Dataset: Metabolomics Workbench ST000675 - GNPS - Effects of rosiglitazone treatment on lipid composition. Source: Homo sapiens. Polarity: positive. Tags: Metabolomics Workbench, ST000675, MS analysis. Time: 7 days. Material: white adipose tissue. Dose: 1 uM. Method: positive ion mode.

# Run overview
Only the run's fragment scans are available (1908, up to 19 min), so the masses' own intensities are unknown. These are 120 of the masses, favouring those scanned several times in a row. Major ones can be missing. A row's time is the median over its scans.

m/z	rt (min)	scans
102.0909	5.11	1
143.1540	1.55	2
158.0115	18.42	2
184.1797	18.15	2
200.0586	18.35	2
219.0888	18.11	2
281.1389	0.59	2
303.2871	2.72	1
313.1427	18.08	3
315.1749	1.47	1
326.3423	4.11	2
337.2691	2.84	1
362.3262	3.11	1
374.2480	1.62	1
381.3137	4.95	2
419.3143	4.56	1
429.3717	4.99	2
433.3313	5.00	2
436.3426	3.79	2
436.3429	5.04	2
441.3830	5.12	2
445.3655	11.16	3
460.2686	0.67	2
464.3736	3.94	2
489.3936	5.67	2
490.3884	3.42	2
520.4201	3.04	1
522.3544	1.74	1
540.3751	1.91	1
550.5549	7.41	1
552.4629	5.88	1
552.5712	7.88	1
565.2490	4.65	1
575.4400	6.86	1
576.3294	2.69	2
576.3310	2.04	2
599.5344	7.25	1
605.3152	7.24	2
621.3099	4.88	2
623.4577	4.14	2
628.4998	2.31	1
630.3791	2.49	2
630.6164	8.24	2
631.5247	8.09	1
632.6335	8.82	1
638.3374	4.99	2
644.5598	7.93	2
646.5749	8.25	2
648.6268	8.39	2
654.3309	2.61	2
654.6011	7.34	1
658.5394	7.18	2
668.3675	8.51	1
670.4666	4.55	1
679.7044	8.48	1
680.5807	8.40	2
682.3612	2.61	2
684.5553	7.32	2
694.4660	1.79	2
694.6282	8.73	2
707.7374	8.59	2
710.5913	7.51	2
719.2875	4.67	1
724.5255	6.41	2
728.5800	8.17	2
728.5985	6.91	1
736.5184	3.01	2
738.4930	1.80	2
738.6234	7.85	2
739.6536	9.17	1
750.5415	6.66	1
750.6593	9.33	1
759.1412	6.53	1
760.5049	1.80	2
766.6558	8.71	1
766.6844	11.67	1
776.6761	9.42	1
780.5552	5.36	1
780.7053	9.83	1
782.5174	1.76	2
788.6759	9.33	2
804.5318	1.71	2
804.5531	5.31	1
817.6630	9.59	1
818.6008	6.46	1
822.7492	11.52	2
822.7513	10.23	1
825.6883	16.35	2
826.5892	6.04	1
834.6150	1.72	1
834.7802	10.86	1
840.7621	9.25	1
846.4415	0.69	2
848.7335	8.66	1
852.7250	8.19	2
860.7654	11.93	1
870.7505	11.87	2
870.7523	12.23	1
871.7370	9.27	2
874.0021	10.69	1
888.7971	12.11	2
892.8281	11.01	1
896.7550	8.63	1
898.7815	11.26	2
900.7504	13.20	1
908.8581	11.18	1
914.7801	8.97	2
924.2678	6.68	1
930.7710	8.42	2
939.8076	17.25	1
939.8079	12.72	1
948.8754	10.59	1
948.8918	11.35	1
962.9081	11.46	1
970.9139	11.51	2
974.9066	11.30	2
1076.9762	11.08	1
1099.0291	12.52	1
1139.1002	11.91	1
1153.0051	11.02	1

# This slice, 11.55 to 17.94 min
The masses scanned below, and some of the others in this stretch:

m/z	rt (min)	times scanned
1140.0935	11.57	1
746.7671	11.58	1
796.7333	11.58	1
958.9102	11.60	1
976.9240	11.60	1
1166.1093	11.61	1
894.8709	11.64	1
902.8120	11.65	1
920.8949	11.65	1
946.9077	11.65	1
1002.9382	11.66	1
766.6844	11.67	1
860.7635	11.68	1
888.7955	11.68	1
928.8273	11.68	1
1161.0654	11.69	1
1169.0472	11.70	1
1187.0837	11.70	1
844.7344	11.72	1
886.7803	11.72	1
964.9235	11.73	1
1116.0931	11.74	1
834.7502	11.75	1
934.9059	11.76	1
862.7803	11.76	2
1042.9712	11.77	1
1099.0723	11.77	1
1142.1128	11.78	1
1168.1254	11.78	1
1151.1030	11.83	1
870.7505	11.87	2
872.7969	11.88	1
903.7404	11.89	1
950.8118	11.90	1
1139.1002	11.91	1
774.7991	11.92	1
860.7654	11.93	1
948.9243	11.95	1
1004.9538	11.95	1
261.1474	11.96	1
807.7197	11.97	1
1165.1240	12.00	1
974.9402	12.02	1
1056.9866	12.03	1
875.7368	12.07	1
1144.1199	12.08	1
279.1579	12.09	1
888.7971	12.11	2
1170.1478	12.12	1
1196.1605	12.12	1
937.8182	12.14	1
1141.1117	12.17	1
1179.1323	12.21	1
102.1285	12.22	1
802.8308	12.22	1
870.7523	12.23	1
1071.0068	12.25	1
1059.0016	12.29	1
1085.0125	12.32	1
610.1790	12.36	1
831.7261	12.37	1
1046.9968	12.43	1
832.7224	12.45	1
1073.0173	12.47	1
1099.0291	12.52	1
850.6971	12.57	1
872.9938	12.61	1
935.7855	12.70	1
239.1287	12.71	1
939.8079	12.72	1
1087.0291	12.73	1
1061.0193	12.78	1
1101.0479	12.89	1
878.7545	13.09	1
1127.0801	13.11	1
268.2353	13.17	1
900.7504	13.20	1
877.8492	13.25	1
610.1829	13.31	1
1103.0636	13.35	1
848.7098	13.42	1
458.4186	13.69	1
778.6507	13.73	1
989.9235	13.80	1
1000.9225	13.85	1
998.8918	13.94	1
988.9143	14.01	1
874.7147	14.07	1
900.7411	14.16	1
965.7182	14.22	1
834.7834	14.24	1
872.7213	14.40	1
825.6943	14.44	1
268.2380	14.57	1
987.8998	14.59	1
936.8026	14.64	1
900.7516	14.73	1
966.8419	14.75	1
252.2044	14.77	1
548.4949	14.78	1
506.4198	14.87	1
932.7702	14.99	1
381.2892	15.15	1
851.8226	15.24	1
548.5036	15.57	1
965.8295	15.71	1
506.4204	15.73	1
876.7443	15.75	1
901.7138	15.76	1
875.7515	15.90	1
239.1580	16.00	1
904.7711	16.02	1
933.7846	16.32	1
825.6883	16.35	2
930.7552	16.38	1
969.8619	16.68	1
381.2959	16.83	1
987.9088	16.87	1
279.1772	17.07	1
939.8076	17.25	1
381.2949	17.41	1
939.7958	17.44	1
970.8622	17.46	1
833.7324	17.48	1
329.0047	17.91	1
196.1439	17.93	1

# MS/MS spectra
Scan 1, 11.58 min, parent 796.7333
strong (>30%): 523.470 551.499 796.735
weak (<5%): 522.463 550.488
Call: Level 3: TG 46:0 | C49H94O6 | [M+NH4]+.
Peak assignments: 523.470: C33H63O4+ | 796.735: C49H98NO6+ precursor

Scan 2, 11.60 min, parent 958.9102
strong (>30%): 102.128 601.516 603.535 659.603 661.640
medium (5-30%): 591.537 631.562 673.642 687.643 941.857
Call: The ion is C62H120NO5+. This ion alone may not settle the call. Estimated probability 0.90.
Peak assignments: 102.128: C6H16N+ | 591.537: C38H71O4+ | 603.535: C39H71O4+ | 631.562: C41H75O4+ | 659.603: C43H79O4+

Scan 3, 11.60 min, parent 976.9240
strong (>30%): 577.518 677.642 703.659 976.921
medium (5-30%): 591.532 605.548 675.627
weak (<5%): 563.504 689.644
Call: triacylglycerol; TG 59:1; C62H118O6; [M+NH4]+.
Peak assignments: 563.504: C36H67O4+ | 577.518: C37H69O4+ | 591.532: C38H71O4+ | 605.548: C39H73O4+ | 675.627: C44H83O4+ | 677.642: C44H85O4+ | 689.644: C45H85O4+ | 703.659: C46H87O4+ | 976.921: C62H122NO6+ precursor

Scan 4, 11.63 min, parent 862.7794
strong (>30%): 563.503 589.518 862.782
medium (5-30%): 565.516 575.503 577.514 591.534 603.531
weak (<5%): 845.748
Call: Lipid: TG 51:2 (C54H100O6, [M+NH4]+). Only the total of carbons and double bonds is known.
Peak assignments: 563.503: C36H67O4+ | 565.516: C36H69O4+ | 575.503: C37H67O4+ | 589.518: C38H69O4+ | 591.534: C38H71O4+ | 603.531: C39H71O4+ | 862.782: C54H104NO6+ precursor

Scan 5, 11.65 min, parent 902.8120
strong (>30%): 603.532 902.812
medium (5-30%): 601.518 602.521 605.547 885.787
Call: [M+NH4]+ of TG 54:3, C57H104O6 (rule-based lipid annotation).
Peak assignments: 601.518: C39H69O4+ | 602.521: C38H68NO4+ | 603.532: C39H71O4+ | 605.547: C39H73O4+ | 885.787: C57H105O6+ | 902.812: C57H108NO6+ precursor

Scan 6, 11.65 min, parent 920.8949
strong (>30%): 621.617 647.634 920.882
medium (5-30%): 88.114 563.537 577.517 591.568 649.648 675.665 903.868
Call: The ion is C59H118NO5+. Estimated probability 0.99.
Peak assignments: 563.537: C37H71O3+ | 591.568: C39H75O3+ | 621.617: C41H81O3+ | 647.634: C43H83O3+ | 649.648: C43H85O3+ | 675.665: C45H87O3+ | 903.868: C59H115O5+

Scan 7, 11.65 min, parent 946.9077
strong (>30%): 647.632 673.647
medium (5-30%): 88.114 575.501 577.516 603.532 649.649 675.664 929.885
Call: Best ion formula, uncertain: C61H120NO5+.
Peak assignments: 577.516: C37H69O4+ | 647.632: C43H83O3+ | 649.649: C43H85O3+ | 673.647: C45H85O3+ | 675.664: C45H87O3+ | 929.885: C61H117O5+

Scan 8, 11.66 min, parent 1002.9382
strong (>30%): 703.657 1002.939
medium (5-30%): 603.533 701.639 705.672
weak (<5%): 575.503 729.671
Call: [M+NH4]+ of TG 61:2, C64H120O6 (rule-based lipid annotation).
Peak assignments: 575.503: C37H67O4+ | 603.533: C39H71O4+ | 703.657: C46H87O4+ | 705.672: C46H89O4+ | 729.671: C48H89O4+ | 1002.939: C64H124NO6+ precursor

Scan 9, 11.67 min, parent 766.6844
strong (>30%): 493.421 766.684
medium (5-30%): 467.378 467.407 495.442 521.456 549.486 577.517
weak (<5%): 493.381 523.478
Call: C47H88O6, seen as [M+NH4]+: TG 44:1.
Peak assignments: 467.407: C29H55O4+ | 495.442: C31H59O4+ | 521.456: C33H61O4+ | 549.486: C35H65O4+ | 577.517: C37H69O4+

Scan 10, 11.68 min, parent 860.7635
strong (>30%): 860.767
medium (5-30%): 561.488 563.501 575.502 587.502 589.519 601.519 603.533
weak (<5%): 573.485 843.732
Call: Lipid: TG 51:3 (C54H98O6, [M+NH4]+). Sum composition; the individual chains are not resolved.
Peak assignments: 561.488: C36H65O4+ | 563.501: C36H67O4+ | 573.485: C37H65O4+ | 575.502: C37H67O4+ | 587.502: C38H67O4+ | 589.519: C38H69O4+ | 601.519: C39H69O4+ | 603.533: C39H71O4+ | 860.767: C54H102NO6+ precursor

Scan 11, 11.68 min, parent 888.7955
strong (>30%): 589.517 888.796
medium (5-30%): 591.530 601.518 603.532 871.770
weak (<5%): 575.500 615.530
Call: [M+NH4]+ of TG 53:3, C56H102O6 (rule-based lipid annotation).
Peak assignments: 575.500: C37H67O4+ | 589.517: C38H69O4+ | 601.518: C39H69O4+ | 603.532: C39H71O4+ | 871.770: C56H103O6+ | 888.796: C56H106NO6+ precursor

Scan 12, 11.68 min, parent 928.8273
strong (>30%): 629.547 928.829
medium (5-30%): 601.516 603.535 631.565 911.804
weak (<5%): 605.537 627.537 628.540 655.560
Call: Lipid: TG 56:4 (C59H106O6, [M+NH4]+). Sum composition; the individual chains are not resolved.
Peak assignments: 601.516: C39H69O4+ | 603.535: C39H71O4+ | 627.537: C41H71O4+ | 629.547: C41H73O4+ | 631.565: C41H75O4+ | 911.804: C59H107O6+ | 928.829: C59H110NO6+ precursor

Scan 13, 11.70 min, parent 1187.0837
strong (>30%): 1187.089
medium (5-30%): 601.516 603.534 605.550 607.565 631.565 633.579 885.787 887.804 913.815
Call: Best ion formula, uncertain: C75H144NO8+.

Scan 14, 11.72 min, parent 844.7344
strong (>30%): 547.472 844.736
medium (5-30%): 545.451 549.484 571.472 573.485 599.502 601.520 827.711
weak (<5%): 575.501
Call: Lipid: TG 50:4 (C53H94O6, [M+NH4]+). Only the total of carbons and double bonds is known.
Peak assignments: 547.472: C35H63O4+ | 549.484: C35H65O4+ | 571.472: C37H63O4+ | 573.485: C37H65O4+ | 575.501: C37H67O4+ | 599.502: C39H67O4+ | 601.520: C39H69O4+ | 827.711: C53H95O6+ | 844.736: C53H98NO6+ precursor

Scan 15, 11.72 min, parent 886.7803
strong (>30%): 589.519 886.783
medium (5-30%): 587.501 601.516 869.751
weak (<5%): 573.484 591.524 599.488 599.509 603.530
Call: The ion is C56H104NO6+. Estimated probability 0.99. Class: Glycerolipids.
Peak assignments: 573.484: C37H65O4+ | 587.501: C38H67O4+ | 589.519: C38H69O4+ | 599.509: C39H67O4+ | 601.516: C39H69O4+ | 886.783: C56H104NO6+ precursor

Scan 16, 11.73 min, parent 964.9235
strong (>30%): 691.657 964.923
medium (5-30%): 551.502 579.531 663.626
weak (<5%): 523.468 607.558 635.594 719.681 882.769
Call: [M+NH4]+ of TG 58:0, C61H118O6 (rule-based lipid annotation).
Peak assignments: 551.502: C35H67O4+ | 579.531: C37H71O4+ | 635.594: C41H79O4+ | 663.626: C43H83O4+ | 691.657: C45H87O4+ | 964.923: C61H122NO6+ precursor

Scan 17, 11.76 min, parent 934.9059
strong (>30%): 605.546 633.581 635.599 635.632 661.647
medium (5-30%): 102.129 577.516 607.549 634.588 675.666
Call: Best ion formula, uncertain: C60H120NO5+.
Peak assignments: 635.599: C41H79O4+ | 635.632: C42H83O3+ | 661.647: C44H85O3+ | 675.666: C45H87O3+

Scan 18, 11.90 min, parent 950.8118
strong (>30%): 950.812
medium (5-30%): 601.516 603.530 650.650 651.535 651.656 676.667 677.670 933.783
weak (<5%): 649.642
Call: Best ion formula, uncertain: C61H108NO6+. Estimated probability 0.87.
Peak assignments: 601.516: C39H69O4+ | 650.650: C42H84NO3+ | 651.535: C43H71O4+ | 676.667: C44H86NO3+ | 950.812: C61H108NO6+ precursor

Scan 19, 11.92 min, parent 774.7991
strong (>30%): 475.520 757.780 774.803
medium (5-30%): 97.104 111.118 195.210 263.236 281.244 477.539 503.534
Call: Losses from the precursor: NH3 to 757.780. Small ions: 111.118 C8H15+. Formula: undetermined. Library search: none.

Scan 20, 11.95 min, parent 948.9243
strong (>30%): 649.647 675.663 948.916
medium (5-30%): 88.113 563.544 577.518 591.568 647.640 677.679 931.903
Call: Losses from the precursor: NH3 to 931.903. Small ions: 88.113 C5H14N+. Formula: undetermined. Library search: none.

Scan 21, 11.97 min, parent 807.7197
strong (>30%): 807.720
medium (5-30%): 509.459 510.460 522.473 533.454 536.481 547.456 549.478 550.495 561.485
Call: Formula: undetermined. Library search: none. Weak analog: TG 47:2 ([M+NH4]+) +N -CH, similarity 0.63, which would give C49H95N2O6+.

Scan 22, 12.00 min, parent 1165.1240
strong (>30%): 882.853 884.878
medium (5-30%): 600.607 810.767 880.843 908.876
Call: Best ion formula, uncertain: C77H146NO5+.

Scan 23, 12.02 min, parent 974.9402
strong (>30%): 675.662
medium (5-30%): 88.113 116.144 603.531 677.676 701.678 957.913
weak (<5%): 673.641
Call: Best ion formula, uncertain: C63H124NO5+.
Peak assignments: 675.662: C45H87O3+ | 677.676: C45H89O3+ | 701.678: C47H89O3+

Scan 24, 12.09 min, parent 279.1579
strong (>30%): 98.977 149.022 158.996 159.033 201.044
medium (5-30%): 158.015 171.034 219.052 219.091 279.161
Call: Reads as calcium adduct ion (CaC10H27N2O4+). Estimated probability 0.73.

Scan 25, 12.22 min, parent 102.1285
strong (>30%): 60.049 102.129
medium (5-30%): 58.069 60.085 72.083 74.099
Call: Best ion formula, uncertain: C6H16N+.

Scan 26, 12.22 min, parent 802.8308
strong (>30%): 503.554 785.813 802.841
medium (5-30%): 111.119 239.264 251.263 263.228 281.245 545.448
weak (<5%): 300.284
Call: Losses from the precursor: NH3 to 785.813. Formula: undetermined. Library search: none.

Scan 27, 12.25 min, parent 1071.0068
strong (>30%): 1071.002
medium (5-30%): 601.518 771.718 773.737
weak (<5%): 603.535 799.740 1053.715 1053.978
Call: C69H132NO6+; most likely C69H128O6 as [M+NH4]+. No structure assigned. Estimated probability 0.89.
Peak assignments: 601.518: C39H69O4+ | 603.535: C39H71O4+ | 771.718: C51H95O4+ | 773.737: C51H97O4+ | 1053.978: C69H129O6+ | 1071.002: C69H132NO6+ precursor

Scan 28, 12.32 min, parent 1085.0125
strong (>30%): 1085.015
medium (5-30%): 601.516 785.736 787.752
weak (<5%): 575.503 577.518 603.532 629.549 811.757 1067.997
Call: Best ion formula, uncertain: C70H134NO6+.
Peak assignments: 601.516: C39H69O4+ | 603.532: C39H71O4+ | 629.549: C41H73O4+ | 785.736: C52H97O4+ | 787.752: C52H99O4+ | 811.757: C54H99O4+ | 1067.997: C70H131O6+ | 1085.015: C70H134NO6+ precursor

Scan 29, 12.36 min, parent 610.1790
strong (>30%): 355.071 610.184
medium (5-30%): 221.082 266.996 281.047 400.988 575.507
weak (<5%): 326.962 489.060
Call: Reads as siloxane background ion. Estimated probability 0.95.

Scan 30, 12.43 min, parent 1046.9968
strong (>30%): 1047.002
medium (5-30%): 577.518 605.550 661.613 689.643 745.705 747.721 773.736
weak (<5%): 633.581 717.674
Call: C67H132NO6+; most likely C67H128O6 as [M+NH4]+. No structure assigned. Estimated probability 0.81.
Peak assignments: 577.518: C37H69O4+ | 605.550: C39H73O4+ | 633.581: C41H77O4+ | 661.613: C43H81O4+ | 689.643: C45H85O4+ | 717.674: C47H89O4+ | 745.705: C49H93O4+ | 747.721: C49H95O4+ | 773.736: C51H97O4+ | 1047.002: C67H132NO6+ precursor

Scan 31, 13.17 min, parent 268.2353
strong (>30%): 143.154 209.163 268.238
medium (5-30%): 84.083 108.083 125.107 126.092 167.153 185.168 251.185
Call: Losses from the precursor: C3H9N to 209.163. Small ions: 143.154 C8H19N2+. Formula: undetermined. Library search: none.

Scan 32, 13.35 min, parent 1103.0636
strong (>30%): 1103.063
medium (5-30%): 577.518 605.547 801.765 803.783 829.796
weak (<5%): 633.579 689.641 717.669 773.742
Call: Best ion formula, uncertain: C71H140NO6+.
Peak assignments: 633.579: C41H77O4+ | 689.641: C45H85O4+ | 773.742: C51H97O4+ | 801.765: C53H101O4+ | 803.783: C53H103O4+ | 829.796: C55H105O4+ | 1103.063: C71H140NO6+ precursor

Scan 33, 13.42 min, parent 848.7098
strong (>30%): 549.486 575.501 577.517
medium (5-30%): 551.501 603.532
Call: Formula: undetermined. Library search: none. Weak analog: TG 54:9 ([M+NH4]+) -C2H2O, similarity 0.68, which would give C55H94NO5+.

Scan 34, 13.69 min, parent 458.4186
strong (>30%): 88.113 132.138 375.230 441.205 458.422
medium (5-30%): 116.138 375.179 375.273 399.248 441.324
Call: Small ions: 132.138 C7H18NO+, 88.113 C5H14N+. Formula: undetermined. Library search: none.

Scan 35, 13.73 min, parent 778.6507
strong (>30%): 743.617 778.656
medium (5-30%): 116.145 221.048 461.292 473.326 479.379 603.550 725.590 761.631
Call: Losses from the precursor: NH3 to 761.631, H2O + NH3 to 743.617. Small ions: 116.145 C7H18N+. Formula: undetermined. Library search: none.

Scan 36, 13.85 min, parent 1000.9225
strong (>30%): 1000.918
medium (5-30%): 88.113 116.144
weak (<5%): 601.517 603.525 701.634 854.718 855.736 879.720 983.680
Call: Small ions: 116.144 C7H18N+, 88.113 C5H14N+. Formula: undetermined. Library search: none.

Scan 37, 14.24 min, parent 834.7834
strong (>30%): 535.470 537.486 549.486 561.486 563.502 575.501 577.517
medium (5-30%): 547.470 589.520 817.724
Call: Formula: undetermined. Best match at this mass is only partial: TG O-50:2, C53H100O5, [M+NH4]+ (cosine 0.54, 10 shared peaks).

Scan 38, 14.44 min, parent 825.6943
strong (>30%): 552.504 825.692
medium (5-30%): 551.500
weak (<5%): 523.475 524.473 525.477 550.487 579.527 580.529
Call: Best ion formula, uncertain: C53H93O6+.

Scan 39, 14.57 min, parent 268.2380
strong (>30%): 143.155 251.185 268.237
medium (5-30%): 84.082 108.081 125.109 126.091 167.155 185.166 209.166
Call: Losses from the precursor: C3H9N to 209.166. Small ions: 167.155 C10H19N2+, 143.155 C8H19N2+, 108.081 C7H10N+, 84.082 C5H10N+. Possible markers: 84.082 (lysine or pipecolate immonium). Formula: undetermined. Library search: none.

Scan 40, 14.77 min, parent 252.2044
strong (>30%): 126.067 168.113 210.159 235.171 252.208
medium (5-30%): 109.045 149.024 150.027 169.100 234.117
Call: Losses from the precursor: C3H6 to 210.159. Formula: undetermined. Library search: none.

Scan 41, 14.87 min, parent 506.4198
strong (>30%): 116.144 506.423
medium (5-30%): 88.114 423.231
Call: Small ions: 116.144 C7H18N+. Tentative formulas, best first: C31H56NO4+, score 0.44. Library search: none.

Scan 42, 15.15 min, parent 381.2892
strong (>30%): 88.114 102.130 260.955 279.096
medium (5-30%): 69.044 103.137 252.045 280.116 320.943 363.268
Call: Small ions: 88.114 C5H14N+, 69.044 C3H5N2+. Formula: undetermined. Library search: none.

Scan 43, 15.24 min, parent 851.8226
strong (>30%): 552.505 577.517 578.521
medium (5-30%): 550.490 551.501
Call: Best ion formula, uncertain: C54H108NO5+. What was isolated is the M+1 isotope of that ion.

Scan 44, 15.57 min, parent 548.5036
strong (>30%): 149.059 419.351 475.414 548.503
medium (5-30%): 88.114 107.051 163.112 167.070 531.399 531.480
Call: [M+NH4]+ of C35H62O3; probably Irganox 1076, CCCCCCCCCCCCCCCCCCOC(=O)CCc1cc(C(C)(C)C)c(O)c(C(C)(C)C)c1 or a near isomer. Estimated probability 0.88. Class: Fatty Acyls.
Peak assignments: 107.051: C7H7O+ | 149.059: C9H9O2+ | 163.112: C11H15O+ | 167.070: C9H11O3+ | 419.351: C27H47O3+ | 475.414: C31H55O3+ | 531.480: C35H63O3+ | 548.503: C35H66NO3+ precursor
Candidates for C35H62O3 [M+NH4]+, with the chance of each: 0.40 Irganox 1076, CCCCCCCCCCCCCCCCCCOC(=O)CCc1cc(C(C)(C)C)c(O)c(C(C)(C)C)c1 | 0.60 not listed

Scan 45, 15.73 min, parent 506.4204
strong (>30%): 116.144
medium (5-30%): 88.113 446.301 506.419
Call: Tentative formulas, best first: C31H56NO4+, score 0.54. Top candidate: [M+H]+ of C31H55NO4. Under C31H56NO4+: peaks explained: 116.144 C7H18N+, 88.113 C5H14N+. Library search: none.

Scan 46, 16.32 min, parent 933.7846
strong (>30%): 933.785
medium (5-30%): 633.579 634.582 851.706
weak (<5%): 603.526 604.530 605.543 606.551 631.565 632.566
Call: Best ion formula, uncertain: C61H105O6+.

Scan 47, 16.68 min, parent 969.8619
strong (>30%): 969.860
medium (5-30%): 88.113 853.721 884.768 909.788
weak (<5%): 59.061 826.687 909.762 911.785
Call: Small ions: 88.113 C5H14N+, 59.061 C2H7N2+. Formula: undetermined. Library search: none.

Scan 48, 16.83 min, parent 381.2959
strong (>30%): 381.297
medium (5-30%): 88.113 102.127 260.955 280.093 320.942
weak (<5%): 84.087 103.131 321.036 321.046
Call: Small ions: 102.127 C6H16N+, 88.113 C5H14N+. Formula: undetermined. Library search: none.

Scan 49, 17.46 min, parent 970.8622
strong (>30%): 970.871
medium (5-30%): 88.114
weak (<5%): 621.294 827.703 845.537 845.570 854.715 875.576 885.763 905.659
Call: Small ions: 88.114 C5H14N+. Formula: undetermined. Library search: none.

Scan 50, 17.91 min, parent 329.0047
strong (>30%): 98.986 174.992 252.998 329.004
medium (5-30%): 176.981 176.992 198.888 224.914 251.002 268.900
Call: Best ion formula, uncertain: C9H19Cl3O4P+. What was isolated is the M+2 isotope of that ion.

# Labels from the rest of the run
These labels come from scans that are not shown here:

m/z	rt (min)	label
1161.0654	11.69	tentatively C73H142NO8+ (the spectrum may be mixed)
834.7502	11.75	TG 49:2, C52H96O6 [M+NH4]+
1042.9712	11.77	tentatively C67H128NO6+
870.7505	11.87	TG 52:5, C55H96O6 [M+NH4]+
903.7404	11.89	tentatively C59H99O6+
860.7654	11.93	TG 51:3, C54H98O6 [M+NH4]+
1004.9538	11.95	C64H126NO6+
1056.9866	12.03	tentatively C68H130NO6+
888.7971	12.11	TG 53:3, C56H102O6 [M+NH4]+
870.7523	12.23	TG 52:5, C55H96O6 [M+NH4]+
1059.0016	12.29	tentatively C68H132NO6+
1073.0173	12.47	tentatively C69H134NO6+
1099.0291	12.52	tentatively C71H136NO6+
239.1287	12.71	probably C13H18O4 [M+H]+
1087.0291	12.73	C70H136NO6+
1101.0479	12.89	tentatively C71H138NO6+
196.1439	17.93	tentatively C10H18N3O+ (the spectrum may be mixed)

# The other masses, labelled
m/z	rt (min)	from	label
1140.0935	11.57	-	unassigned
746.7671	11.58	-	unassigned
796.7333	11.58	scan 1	TG 46:0, C49H94O6 [M+NH4]+
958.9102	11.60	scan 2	probably C62H120NO5+
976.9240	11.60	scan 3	TG 59:1, C62H118O6 [M+NH4]+
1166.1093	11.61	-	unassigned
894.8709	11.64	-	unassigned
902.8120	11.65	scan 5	TG 54:3, C57H104O6 [M+NH4]+
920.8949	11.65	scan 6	C59H118NO5+
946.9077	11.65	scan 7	tentatively C61H120NO5+
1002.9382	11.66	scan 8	TG 61:2, C64H120O6 [M+NH4]+
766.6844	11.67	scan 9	putatively TG 44:1, C47H88O6 [M+NH4]+
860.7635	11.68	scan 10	TG 51:3, C54H98O6 [M+NH4]+
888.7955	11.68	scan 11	TG 53:3, C56H102O6 [M+NH4]+
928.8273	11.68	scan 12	TG 56:4, C59H106O6 [M+NH4]+
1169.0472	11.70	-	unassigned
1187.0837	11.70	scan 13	tentatively C75H144NO8+
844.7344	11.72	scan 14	TG 50:4, C53H94O6 [M+NH4]+
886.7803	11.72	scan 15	C56H104NO6+
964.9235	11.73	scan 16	TG 58:0, C61H118O6 [M+NH4]+
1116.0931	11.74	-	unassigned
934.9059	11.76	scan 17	tentatively C60H120NO5+
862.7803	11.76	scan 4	TG 51:2, C54H100O6 [M+NH4]+
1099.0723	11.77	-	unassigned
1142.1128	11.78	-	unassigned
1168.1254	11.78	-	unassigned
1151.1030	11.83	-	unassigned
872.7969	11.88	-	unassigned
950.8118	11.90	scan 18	tentatively C61H108NO6+
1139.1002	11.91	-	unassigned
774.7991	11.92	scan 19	unassigned
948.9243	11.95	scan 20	unassigned
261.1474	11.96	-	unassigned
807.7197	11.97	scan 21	unassigned
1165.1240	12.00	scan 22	tentatively C77H146NO5+
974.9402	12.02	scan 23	tentatively C63H124NO5+
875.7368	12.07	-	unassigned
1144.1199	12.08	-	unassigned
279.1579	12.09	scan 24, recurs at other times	probably a calcium adduct ion (perhaps background, or a peak's tail)
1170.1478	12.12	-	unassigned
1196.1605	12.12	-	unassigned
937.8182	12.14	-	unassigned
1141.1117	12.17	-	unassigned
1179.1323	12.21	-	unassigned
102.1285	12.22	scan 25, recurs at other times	tentatively C6H16N+ (perhaps background, or a peak's tail)
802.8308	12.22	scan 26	unassigned
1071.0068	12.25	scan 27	probably C69H128O6 [M+NH4]+
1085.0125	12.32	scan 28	tentatively C70H134NO6+
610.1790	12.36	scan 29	probably a siloxane background ion
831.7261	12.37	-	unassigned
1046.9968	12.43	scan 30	probably C67H128O6 [M+NH4]+
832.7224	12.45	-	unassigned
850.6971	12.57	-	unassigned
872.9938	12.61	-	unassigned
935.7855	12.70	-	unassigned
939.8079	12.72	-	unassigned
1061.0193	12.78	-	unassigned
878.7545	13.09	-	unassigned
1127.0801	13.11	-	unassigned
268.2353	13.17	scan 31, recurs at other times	unassigned (perhaps background, or a peak's tail)
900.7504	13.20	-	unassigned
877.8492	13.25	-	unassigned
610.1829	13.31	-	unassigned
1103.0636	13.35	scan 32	tentatively C71H140NO6+
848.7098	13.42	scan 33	unassigned
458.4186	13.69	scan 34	unassigned
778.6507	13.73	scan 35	unassigned
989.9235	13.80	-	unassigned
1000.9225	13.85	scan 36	unassigned
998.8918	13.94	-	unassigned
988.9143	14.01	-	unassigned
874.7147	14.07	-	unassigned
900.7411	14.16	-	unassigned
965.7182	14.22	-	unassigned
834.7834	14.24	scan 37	unassigned
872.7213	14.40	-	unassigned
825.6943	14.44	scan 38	tentatively C53H93O6+
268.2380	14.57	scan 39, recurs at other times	unassigned (perhaps background, or a peak's tail)
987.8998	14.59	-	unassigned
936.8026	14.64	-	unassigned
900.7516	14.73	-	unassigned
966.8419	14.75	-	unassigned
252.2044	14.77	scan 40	unassigned
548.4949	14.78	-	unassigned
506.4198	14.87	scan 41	unassigned
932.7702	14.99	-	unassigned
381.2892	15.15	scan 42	unassigned
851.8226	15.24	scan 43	perhaps an isotope peak of C54H108NO5+
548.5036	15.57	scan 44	likely Irganox 1076 or an isomer, C35H62O3 [M+NH4]+, usually a lab contaminant
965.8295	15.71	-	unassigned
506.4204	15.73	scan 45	unassigned
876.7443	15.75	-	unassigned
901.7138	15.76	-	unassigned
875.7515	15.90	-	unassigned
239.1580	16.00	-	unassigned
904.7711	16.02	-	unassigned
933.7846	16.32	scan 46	tentatively C61H105O6+
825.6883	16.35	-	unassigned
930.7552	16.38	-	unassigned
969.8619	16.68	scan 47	unassigned
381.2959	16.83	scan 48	unassigned
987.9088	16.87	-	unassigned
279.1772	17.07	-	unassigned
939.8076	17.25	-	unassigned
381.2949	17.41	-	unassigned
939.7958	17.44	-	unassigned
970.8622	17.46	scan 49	unassigned
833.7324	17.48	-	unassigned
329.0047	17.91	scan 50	perhaps an isotope peak of C9H19Cl3O4P+